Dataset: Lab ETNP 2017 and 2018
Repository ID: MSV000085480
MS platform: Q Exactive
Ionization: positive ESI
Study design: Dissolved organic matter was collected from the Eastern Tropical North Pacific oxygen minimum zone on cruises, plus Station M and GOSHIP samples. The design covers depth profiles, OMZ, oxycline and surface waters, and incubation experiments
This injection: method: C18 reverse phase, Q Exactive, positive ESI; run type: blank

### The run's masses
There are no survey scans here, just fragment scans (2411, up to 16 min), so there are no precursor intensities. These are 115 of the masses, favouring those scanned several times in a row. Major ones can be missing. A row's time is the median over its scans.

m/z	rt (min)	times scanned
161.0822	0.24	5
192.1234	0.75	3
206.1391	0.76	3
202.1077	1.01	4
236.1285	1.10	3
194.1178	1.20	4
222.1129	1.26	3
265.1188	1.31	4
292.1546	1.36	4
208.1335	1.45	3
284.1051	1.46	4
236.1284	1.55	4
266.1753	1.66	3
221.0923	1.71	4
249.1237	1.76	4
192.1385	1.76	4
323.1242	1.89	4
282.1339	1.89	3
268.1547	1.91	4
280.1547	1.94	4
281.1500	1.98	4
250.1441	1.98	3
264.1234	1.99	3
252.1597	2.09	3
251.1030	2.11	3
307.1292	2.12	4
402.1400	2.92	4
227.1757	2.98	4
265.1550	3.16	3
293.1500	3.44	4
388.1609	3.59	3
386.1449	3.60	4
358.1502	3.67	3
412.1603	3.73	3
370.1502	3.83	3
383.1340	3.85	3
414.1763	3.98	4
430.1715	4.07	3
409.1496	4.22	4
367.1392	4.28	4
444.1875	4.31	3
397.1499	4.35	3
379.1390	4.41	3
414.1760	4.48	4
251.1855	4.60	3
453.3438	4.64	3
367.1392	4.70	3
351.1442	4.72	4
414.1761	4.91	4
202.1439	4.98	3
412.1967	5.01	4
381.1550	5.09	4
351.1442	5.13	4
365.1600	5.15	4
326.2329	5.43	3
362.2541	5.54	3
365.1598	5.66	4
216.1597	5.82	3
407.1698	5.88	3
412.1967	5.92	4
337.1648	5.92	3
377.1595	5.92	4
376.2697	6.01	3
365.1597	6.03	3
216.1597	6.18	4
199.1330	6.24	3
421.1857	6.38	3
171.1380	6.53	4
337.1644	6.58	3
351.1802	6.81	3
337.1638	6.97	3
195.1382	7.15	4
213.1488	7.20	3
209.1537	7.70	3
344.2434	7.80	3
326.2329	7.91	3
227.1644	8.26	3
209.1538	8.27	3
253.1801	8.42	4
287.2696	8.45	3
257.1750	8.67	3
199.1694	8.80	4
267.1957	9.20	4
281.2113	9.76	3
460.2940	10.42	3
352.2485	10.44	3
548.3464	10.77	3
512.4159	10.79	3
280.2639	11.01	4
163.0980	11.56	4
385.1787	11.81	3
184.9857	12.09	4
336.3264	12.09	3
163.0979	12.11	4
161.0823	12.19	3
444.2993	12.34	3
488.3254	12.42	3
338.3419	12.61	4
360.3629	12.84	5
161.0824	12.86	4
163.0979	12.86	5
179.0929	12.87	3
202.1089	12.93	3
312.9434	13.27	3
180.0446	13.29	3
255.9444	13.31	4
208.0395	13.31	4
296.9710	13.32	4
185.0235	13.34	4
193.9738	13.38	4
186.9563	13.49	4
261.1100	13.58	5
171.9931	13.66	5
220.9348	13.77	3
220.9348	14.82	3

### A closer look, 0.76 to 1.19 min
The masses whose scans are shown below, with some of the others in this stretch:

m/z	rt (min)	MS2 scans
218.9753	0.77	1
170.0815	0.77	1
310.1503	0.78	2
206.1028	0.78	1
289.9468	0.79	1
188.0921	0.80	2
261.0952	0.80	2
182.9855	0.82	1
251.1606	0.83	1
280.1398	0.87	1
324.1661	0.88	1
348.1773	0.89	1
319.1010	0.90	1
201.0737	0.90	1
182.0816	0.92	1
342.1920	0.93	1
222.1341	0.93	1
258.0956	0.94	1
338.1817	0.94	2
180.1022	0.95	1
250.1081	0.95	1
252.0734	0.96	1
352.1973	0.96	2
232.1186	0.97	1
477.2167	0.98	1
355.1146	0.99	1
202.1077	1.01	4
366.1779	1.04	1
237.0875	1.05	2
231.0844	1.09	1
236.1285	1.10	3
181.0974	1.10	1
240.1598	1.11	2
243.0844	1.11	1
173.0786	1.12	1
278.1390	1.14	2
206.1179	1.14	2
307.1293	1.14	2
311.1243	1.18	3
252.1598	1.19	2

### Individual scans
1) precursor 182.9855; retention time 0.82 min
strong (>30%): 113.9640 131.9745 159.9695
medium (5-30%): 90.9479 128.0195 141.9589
Probably not a sample metabolite as such: iron adduct ion, FeC5H7N2O2+. This scan alone may not settle the call. Estimated probability 0.89.

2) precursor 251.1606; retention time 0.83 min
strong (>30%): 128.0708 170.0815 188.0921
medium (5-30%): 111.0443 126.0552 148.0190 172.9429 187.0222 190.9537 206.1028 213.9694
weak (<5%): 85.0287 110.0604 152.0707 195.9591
Ion C10H23N2O5+, likely [M+NH4]+ of C10H19NO5; structure open. Estimated probability 0.79.
Peaks:
  206.1028: C8H16NO5+
  188.0921: C8H14NO4+
  170.0815: C8H12NO3+
  152.0707: C8H10NO2+
  128.0708: C6H10NO2+
  126.0552: C6H8NO2+
  111.0443: C6H7O2+
  110.0604: C6H8NO+
  85.0287: C4H5O2+

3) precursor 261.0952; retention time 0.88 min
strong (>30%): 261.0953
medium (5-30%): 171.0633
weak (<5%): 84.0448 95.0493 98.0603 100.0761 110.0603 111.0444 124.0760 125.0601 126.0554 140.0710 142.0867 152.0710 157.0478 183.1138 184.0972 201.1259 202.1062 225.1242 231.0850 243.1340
Best ion formula, uncertain: C9H18NaO7+. This scan alone may not settle the call.

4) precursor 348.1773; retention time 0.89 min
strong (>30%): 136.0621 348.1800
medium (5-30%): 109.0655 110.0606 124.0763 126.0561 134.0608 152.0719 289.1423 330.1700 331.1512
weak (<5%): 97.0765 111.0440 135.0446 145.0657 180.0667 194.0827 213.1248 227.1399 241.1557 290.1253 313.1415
Losses from the precursor: NH3 to 331.1512. Small ions: 136.0621 C5H6N5+, 124.0763 C7H10NO+, 111.0440 C6H7O2+, 110.0606 C6H8NO+, 97.0765 C5H9N2+. Commonly read as 136.0621 (protonated adenine), though other structures fit. No confident formula. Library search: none.

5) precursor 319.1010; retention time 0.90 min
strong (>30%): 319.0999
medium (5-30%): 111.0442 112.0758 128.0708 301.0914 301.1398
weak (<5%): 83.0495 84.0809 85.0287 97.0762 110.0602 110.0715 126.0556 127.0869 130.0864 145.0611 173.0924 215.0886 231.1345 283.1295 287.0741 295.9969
Losses from the precursor: H2O to 301.0914, CH4O to 287.0741. Small ions: 173.0924 C7H13N2O3+, 145.0611 C5H9N2O3+, 130.0864 C6H12NO2+, 128.0708 C6H10NO2+, 127.0869 C6H11N2O+, 112.0758 C6H10NO+, 111.0442 C6H7O2+, 110.0715 C5H8N3+, 110.0602 C6H8NO+, 97.0762 C5H9N2+, 85.0287 C4H5O2+, 84.0809 C5H10N+, 83.0495 C5H7O+. Commonly read as 110.0715 (histidine immonium), 84.0809 (lysine or pipecolate immonium), though other structures fit. No confident formula. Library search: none.

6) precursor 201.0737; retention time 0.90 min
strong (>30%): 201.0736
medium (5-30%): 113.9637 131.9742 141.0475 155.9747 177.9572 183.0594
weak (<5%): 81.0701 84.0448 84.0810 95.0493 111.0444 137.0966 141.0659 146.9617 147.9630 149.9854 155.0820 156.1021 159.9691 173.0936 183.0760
Small ions: 155.0820 C7H11N2O2+, 141.0659 C6H9N2O2+, 84.0448 C4H6NO+. Commonly read as 84.0448 (glutamate or glutamine fragment), though other structures fit. No confident formula. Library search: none.

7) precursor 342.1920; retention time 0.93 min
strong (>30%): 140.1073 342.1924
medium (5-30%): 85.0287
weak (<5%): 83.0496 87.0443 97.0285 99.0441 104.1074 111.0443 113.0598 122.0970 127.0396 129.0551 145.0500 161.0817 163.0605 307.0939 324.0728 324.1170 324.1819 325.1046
Best ion formula, uncertain: C17H28NO6+. This spectrum alone may not be enough to confirm it. Estimated probability 0.62.
Peaks:
  342.1924: C17H28NO6+ precursor
  324.1819: C17H26NO5+
  163.0605: C6H11O5+
  161.0817: C7H13O4+
  145.0500: C6H9O4+
  129.0551: C6H9O3+
  127.0396: C6H7O3+
  113.0598: C6H9O2+
  111.0443: C6H7O2+
  99.0441: C5H7O2+
  97.0285: C5H5O2+
  87.0443: C4H7O2+
  85.0287: C4H5O2+
  83.0496: C5H7O+

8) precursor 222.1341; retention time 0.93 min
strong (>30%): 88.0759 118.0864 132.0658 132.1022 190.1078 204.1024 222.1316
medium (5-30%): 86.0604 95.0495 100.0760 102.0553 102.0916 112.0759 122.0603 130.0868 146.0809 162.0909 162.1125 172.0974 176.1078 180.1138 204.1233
Ion formula C9H20NO5+; adduct and structure open. Estimated probability 0.98.
Peaks:
  222.1316: C9H20NO5+ precursor
  204.1233: C9H18NO4+
  190.1078: C8H16NO4+
  172.0974: C8H14NO3+
  162.1125: C7H16NO3+
  146.0809: C6H12NO3+
  132.1022: C6H14NO2+
  132.0658: C5H10NO3+
  130.0868: C6H12NO2+
  122.0603: C7H8NO+
  118.0864: C5H12NO2+
  112.0759: C6H10NO+
  102.0916: C5H12NO+
  102.0553: C4H8NO2+
  100.0760: C5H10NO+
  95.0495: C6H7O+
  88.0759: C4H10NO+
  86.0604: C4H8NO+

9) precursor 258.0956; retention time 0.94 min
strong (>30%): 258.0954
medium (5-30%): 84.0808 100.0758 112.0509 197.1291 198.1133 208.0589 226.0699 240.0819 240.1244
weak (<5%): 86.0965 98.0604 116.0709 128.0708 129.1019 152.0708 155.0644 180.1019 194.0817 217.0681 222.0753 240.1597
Losses from the precursor: CH4O to 226.0699, 2 H2O to 222.0753. Small ions: 152.0708 C8H10NO2+, 128.0708 C6H10NO2+, 116.0709 C5H10NO2+, 112.0509 C4H6N3O+, 100.0758 C5H10NO+, 98.0604 C5H8NO+, 86.0965 C5H12N+, 84.0808 C5H10N+. Commonly read as 86.0965 (leucine or isoleucine immonium), 84.0808 (lysine or pipecolate immonium), though other structures fit. No confident formula. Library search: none.

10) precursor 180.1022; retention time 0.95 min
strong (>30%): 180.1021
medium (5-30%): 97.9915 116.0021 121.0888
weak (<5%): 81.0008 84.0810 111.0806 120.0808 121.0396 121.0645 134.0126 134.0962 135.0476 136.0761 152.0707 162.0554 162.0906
Best ion formula, uncertain: C10H14NO2+.

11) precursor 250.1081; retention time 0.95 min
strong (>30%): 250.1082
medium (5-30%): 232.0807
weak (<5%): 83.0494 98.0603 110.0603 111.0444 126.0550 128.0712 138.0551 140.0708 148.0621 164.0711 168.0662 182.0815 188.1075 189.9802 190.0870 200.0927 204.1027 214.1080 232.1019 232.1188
Ion formula C13H16NO4+; adduct and structure open. This scan alone may not settle the call. Estimated probability 0.91.
Peaks:
  250.1082: C13H16NO4+ precursor
  204.1027: C12H14NO2+
  200.0927: C9H14NO4+
  190.0870: C11H12NO2+
  188.1075: C12H14NO+
  182.0815: C9H12NO3+
  168.0662: C8H10NO3+
  164.0711: C9H10NO2+
  140.0708: C7H10NO2+
  138.0551: C7H8NO2+
  128.0712: C6H10NO2+
  126.0550: C6H8NO2+
  111.0444: C6H7O2+
  110.0603: C6H8NO+
  98.0603: C5H8NO+
  83.0494: C5H7O+

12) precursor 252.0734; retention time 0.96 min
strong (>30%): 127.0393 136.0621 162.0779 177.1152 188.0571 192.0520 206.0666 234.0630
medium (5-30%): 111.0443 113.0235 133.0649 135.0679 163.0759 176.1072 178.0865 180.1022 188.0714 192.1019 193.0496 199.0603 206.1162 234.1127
Tentatively 2-(9H-purin-6-ylamino)butanedioic acid, O=C(O)CC(Nc1ncnc2[nH]cnc12)C(=O)O (C9H9N5O4, [M+H]+). Estimated probability 0.70.
Peaks:
  234.0630: C9H8N5O3+
  206.0666: C8H8N5O2+
  192.0520: C7H6N5O2+
  188.0571: C8H6N5O+
  162.0779: C7H8N5+
  136.0621: C5H6N5+
  127.0393: C6H7O3+
  113.0235: C5H5O3+
  111.0443: C6H7O2+
Ranked candidates for C9H9N5O4 [M+H]+:
  70% 2-(9H-purin-6-ylamino)butanedioic acid, O=C(O)CC(Nc1ncnc2[nH]cnc12)C(=O)O
  30% not listed

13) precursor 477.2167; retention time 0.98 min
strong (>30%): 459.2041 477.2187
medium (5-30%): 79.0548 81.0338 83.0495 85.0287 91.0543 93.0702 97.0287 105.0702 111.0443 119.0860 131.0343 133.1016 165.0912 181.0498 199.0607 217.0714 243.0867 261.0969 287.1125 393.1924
Small ions: 165.0912 C10H13O2+, 133.1016 C10H13+, 131.0343 C5H7O4+, 119.0860 C9H11+, 111.0443 C6H7O2+, 105.0702 C8H9+, 97.0287 C5H5O2+, 93.0702 C7H9+, 91.0543 C7H7+, 85.0287 C4H5O2+, 83.0495 C5H7O+, 81.0338 C5H5O+, 79.0548 C6H7+. Commonly read as 91.0543 (benzyl or tropylium), though other structures fit. No confident formula. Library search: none.

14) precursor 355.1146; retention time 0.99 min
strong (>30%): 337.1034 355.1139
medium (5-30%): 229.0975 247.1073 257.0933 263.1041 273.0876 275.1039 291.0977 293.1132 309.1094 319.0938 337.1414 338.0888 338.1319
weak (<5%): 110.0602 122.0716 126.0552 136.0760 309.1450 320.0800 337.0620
Ion C15H19N2O8+, likely [M+H]+ of C15H18N2O8; structure open. Estimated probability 0.86.
Peaks:
  355.1139: C15H19N2O8+ precursor
  337.1034: C15H17N2O7+
  319.0938: C15H15N2O6+
  309.1094: C14H17N2O6+
  293.1132: C14H17N2O5+
  291.0977: C14H15N2O5+
  275.1039: C14H15N2O4+
  273.0876: C14H13N2O4+
  257.0933: C14H13N2O3+
  247.1073: C13H15N2O3+
  229.0975: C13H13N2O2+
  136.0760: C8H10NO+
  126.0552: C6H8NO2+
  110.0602: C6H8NO+
Ranked candidates for C15H18N2O8 [M+H]+:
  8% O=C(O)CCCC(NC=CC1=CC(C(=O)O)=NC(C(=O)O)C1)C(=O)O (in silico)
  4% Nc1c(CC(=O)O)c(N)c(CC(=O)O)c(CC(=O)O)c1CCC(=O)O
  3% Nc1c(CCC(=O)O)c(CC(=O)O)c(N)c(CC(=O)O)c1CC(=O)O
  85% not listed

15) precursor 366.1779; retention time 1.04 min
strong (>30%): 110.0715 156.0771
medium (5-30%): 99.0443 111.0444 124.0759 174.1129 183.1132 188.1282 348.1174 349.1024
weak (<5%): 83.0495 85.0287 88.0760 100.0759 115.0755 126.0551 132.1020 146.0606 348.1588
Best ion formula, uncertain: C16H24N5O5+. Estimated probability 0.85.
Peaks:
  188.1282: C9H18NO3+
  183.1132: C9H15N2O2+
  174.1129: C8H16NO3+
  156.0771: C6H10N3O2+
  146.0606: C9H8NO+
  132.1020: C6H14NO2+
  126.0551: C6H8NO2+
  124.0759: C7H10NO+
  115.0755: C6H11O2+
  111.0444: C6H7O2+
  110.0715: C5H8N3+
  100.0759: C5H10NO+
  99.0443: C5H7O2+
  88.0760: C4H10NO+
  85.0287: C4H5O2+
  83.0495: C5H7O+

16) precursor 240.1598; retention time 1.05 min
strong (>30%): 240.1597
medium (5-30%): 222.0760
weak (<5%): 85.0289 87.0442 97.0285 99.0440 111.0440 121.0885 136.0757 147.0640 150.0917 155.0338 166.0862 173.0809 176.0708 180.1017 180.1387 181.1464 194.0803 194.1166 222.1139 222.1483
Ion formula C13H22NO3+; adduct and structure open. This scan alone may not settle the call. Estimated probability 0.94.
Peaks:
  240.1597: C13H22NO3+ precursor
  222.1483: C13H20NO2+
  180.1387: C11H18NO+
  180.1017: C10H14NO2+
  166.0862: C9H12NO2+
  150.0917: C9H12NO+
  136.0757: C8H10NO+
  121.0885: C8H11N+•
  111.0440: C6H7O2+
  99.0440: C5H7O2+
  97.0285: C5H5O2+
  87.0442: C4H7O2+
  85.0289: C4H5O2+

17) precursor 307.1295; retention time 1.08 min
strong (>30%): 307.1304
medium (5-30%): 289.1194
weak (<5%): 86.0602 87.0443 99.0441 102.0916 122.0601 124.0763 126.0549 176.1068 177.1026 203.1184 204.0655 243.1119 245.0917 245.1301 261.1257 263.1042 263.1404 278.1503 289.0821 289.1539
Best ion formula, uncertain: C15H19N2O5+. Estimated probability 0.60.
Peaks:
  307.1304: C15H19N2O5+ precursor
  289.1194: C15H17N2O4+
  245.0917: C13H13N2O3+
  204.0655: C11H10NO3+
  203.1184: C12H15N2O+
  177.1026: C10H13N2O+
  176.1068: C11H14NO+
  126.0549: C6H8NO2+
  124.0763: C7H10NO+
  122.0601: C7H8NO+
  102.0916: C5H12NO+
  99.0441: C5H7O2+
  87.0443: C4H7O2+
  86.0602: C4H8NO+

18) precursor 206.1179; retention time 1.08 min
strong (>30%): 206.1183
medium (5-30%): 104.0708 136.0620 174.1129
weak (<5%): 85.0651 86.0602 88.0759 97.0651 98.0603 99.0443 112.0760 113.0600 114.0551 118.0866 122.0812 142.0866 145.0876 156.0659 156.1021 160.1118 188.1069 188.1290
Best ion formula, uncertain: C12H16NO2+. Estimated probability 0.79.
Peaks:
  206.1183: C12H16NO2+ precursor
  188.1069: C12H14NO+
  160.1118: C11H14N+
  156.1021: C8H14NO2+
  142.0866: C7H12NO2+
  118.0866: C5H12NO2+
  114.0551: C5H8NO2+
  113.0600: C6H9O2+
  112.0760: C6H10NO+
  104.0708: C4H10NO2+
  99.0443: C5H7O2+
  98.0603: C5H8NO+
  97.0651: C6H9O+
  88.0759: C4H10NO+
  86.0602: C4H8NO+
  85.0651: C5H9O+

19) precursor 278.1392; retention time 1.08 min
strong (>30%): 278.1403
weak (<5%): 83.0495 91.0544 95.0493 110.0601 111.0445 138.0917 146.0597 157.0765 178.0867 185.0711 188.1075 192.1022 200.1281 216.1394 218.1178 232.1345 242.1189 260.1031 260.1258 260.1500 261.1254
Ion C15H20NO4+, likely [M+H]+ of C15H19NO4; structure open. Estimated probability 0.73.
Peaks:
  278.1403: C15H20NO4+ precursor
  232.1345: C14H18NO2+
  218.1178: C13H16NO2+
  216.1394: C14H18NO+
  192.1022: C11H14NO2+
  188.1075: C12H14NO+
  178.0867: C10H12NO2+
  146.0597: C9H8NO+
  138.0917: C8H12NO+
  111.0445: C6H7O2+
  110.0601: C6H8NO+
  95.0493: C6H7O+
  91.0544: C7H7+
  83.0495: C5H7O+

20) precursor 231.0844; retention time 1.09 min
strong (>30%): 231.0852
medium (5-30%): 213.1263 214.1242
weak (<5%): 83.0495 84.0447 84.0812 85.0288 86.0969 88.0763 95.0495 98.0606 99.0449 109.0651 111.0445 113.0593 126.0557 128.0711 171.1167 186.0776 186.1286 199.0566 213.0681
Small ions: 171.1167 C13H15+, 128.0711 C6H10NO2+, 98.0606 C5H8NO+, 95.0495 C6H7O+, 84.0812 C5H10N+, 84.0447 C4H6NO+. Commonly read as 84.0812 (lysine or pipecolate immonium), 84.0447 (glutamate or glutamine fragment), though other structures fit. No confident formula. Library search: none.

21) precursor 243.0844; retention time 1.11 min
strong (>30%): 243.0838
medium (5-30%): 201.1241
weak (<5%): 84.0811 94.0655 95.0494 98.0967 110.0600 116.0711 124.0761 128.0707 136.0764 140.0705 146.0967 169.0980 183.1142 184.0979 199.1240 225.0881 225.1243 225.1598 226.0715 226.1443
Small ions: 140.0705 C7H10NO2+, 124.0761 C7H10NO+, 110.0600 C6H8NO+, 94.0655 C6H8N+, 84.0811 C5H10N+. Commonly read as 84.0811 (lysine or pipecolate immonium), though other structures fit. No confident formula. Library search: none.

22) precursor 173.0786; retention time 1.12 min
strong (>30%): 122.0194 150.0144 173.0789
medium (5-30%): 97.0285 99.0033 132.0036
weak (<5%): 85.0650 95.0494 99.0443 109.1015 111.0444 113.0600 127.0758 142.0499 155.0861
Best ion formula, uncertain: C6H14NaO4+.

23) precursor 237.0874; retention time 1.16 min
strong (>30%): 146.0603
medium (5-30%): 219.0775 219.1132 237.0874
Ion formula C11H13N2O4+; adduct and structure open. Estimated probability 0.99.
Peaks:
  237.0874: C11H13N2O4+ precursor
  219.0775: C11H11N2O3+
  146.0603: C9H8NO+
Ranked candidates for C11H12N2O4 [M+H]+:
  34% 3-(3-hydroxy-2-oxo-2,3-dihydro-1H-indol-3-yl)-alanine, NC(CC1(O)C(=O)Nc2ccccc21)C(=O)O
  6% O=C(O)C(Cc1c[nH]c2ccc(O)cc12)NO
  4% Formylkynurenine, NC(CC(=O)c1ccccc1NC=O)C(=O)O
  56% not listed

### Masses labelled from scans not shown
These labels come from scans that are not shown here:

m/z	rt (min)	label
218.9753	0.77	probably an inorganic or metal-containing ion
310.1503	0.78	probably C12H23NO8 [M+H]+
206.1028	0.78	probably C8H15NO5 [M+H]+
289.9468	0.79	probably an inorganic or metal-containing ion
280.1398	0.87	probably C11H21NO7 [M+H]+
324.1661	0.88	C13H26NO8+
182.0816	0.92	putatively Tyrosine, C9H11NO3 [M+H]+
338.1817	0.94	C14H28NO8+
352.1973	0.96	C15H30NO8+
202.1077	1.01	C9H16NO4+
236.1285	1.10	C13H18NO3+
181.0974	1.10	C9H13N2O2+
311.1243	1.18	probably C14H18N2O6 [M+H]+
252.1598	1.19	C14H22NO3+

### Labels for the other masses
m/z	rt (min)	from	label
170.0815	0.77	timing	probably [M+H-2H2O]+ of the molecule that gives 206.1028 (C8H15NO5)
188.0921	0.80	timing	probably [M+H-H2O]+ of the molecule that gives 206.1028 (C8H15NO5)
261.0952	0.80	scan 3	tentatively C9H18NaO7+
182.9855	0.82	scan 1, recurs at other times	probably an iron adduct ion (perhaps background, or a peak's tail)
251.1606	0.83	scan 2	probably C10H19NO5 [M+NH4]+
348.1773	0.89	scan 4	unknown
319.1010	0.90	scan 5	unknown
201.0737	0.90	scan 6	unknown
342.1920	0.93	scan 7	tentatively C17H28NO6+
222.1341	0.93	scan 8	C9H20NO5+
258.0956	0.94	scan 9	unknown
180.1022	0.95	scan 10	tentatively C10H14NO2+
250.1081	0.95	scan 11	probably C13H16NO4+
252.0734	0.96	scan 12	tentatively 2-(9H-purin-6-ylamino)butanedioic acid, C9H9N5O4 [M+H]+
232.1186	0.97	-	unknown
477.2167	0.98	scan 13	unknown
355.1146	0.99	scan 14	probably C15H18N2O8 [M+H]+
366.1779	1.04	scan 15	tentatively C16H24N5O5+
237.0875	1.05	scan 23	C11H13N2O4+
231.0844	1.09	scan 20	unknown
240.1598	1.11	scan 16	probably C13H22NO3+
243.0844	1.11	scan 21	unknown
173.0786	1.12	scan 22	tentatively C6H14NaO4+
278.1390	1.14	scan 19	probably C15H19NO4 [M+H]+
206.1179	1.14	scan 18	tentatively C12H16NO2+
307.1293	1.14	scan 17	tentatively C15H19N2O5+

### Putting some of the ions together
- At 0.78 min, 3 masses probably come from one molecule, C8H15NO5: 206.1028 [M+H]+, 188.0921 [M+H-H2O]+ and 170.0815 [M+H-2H2O]+.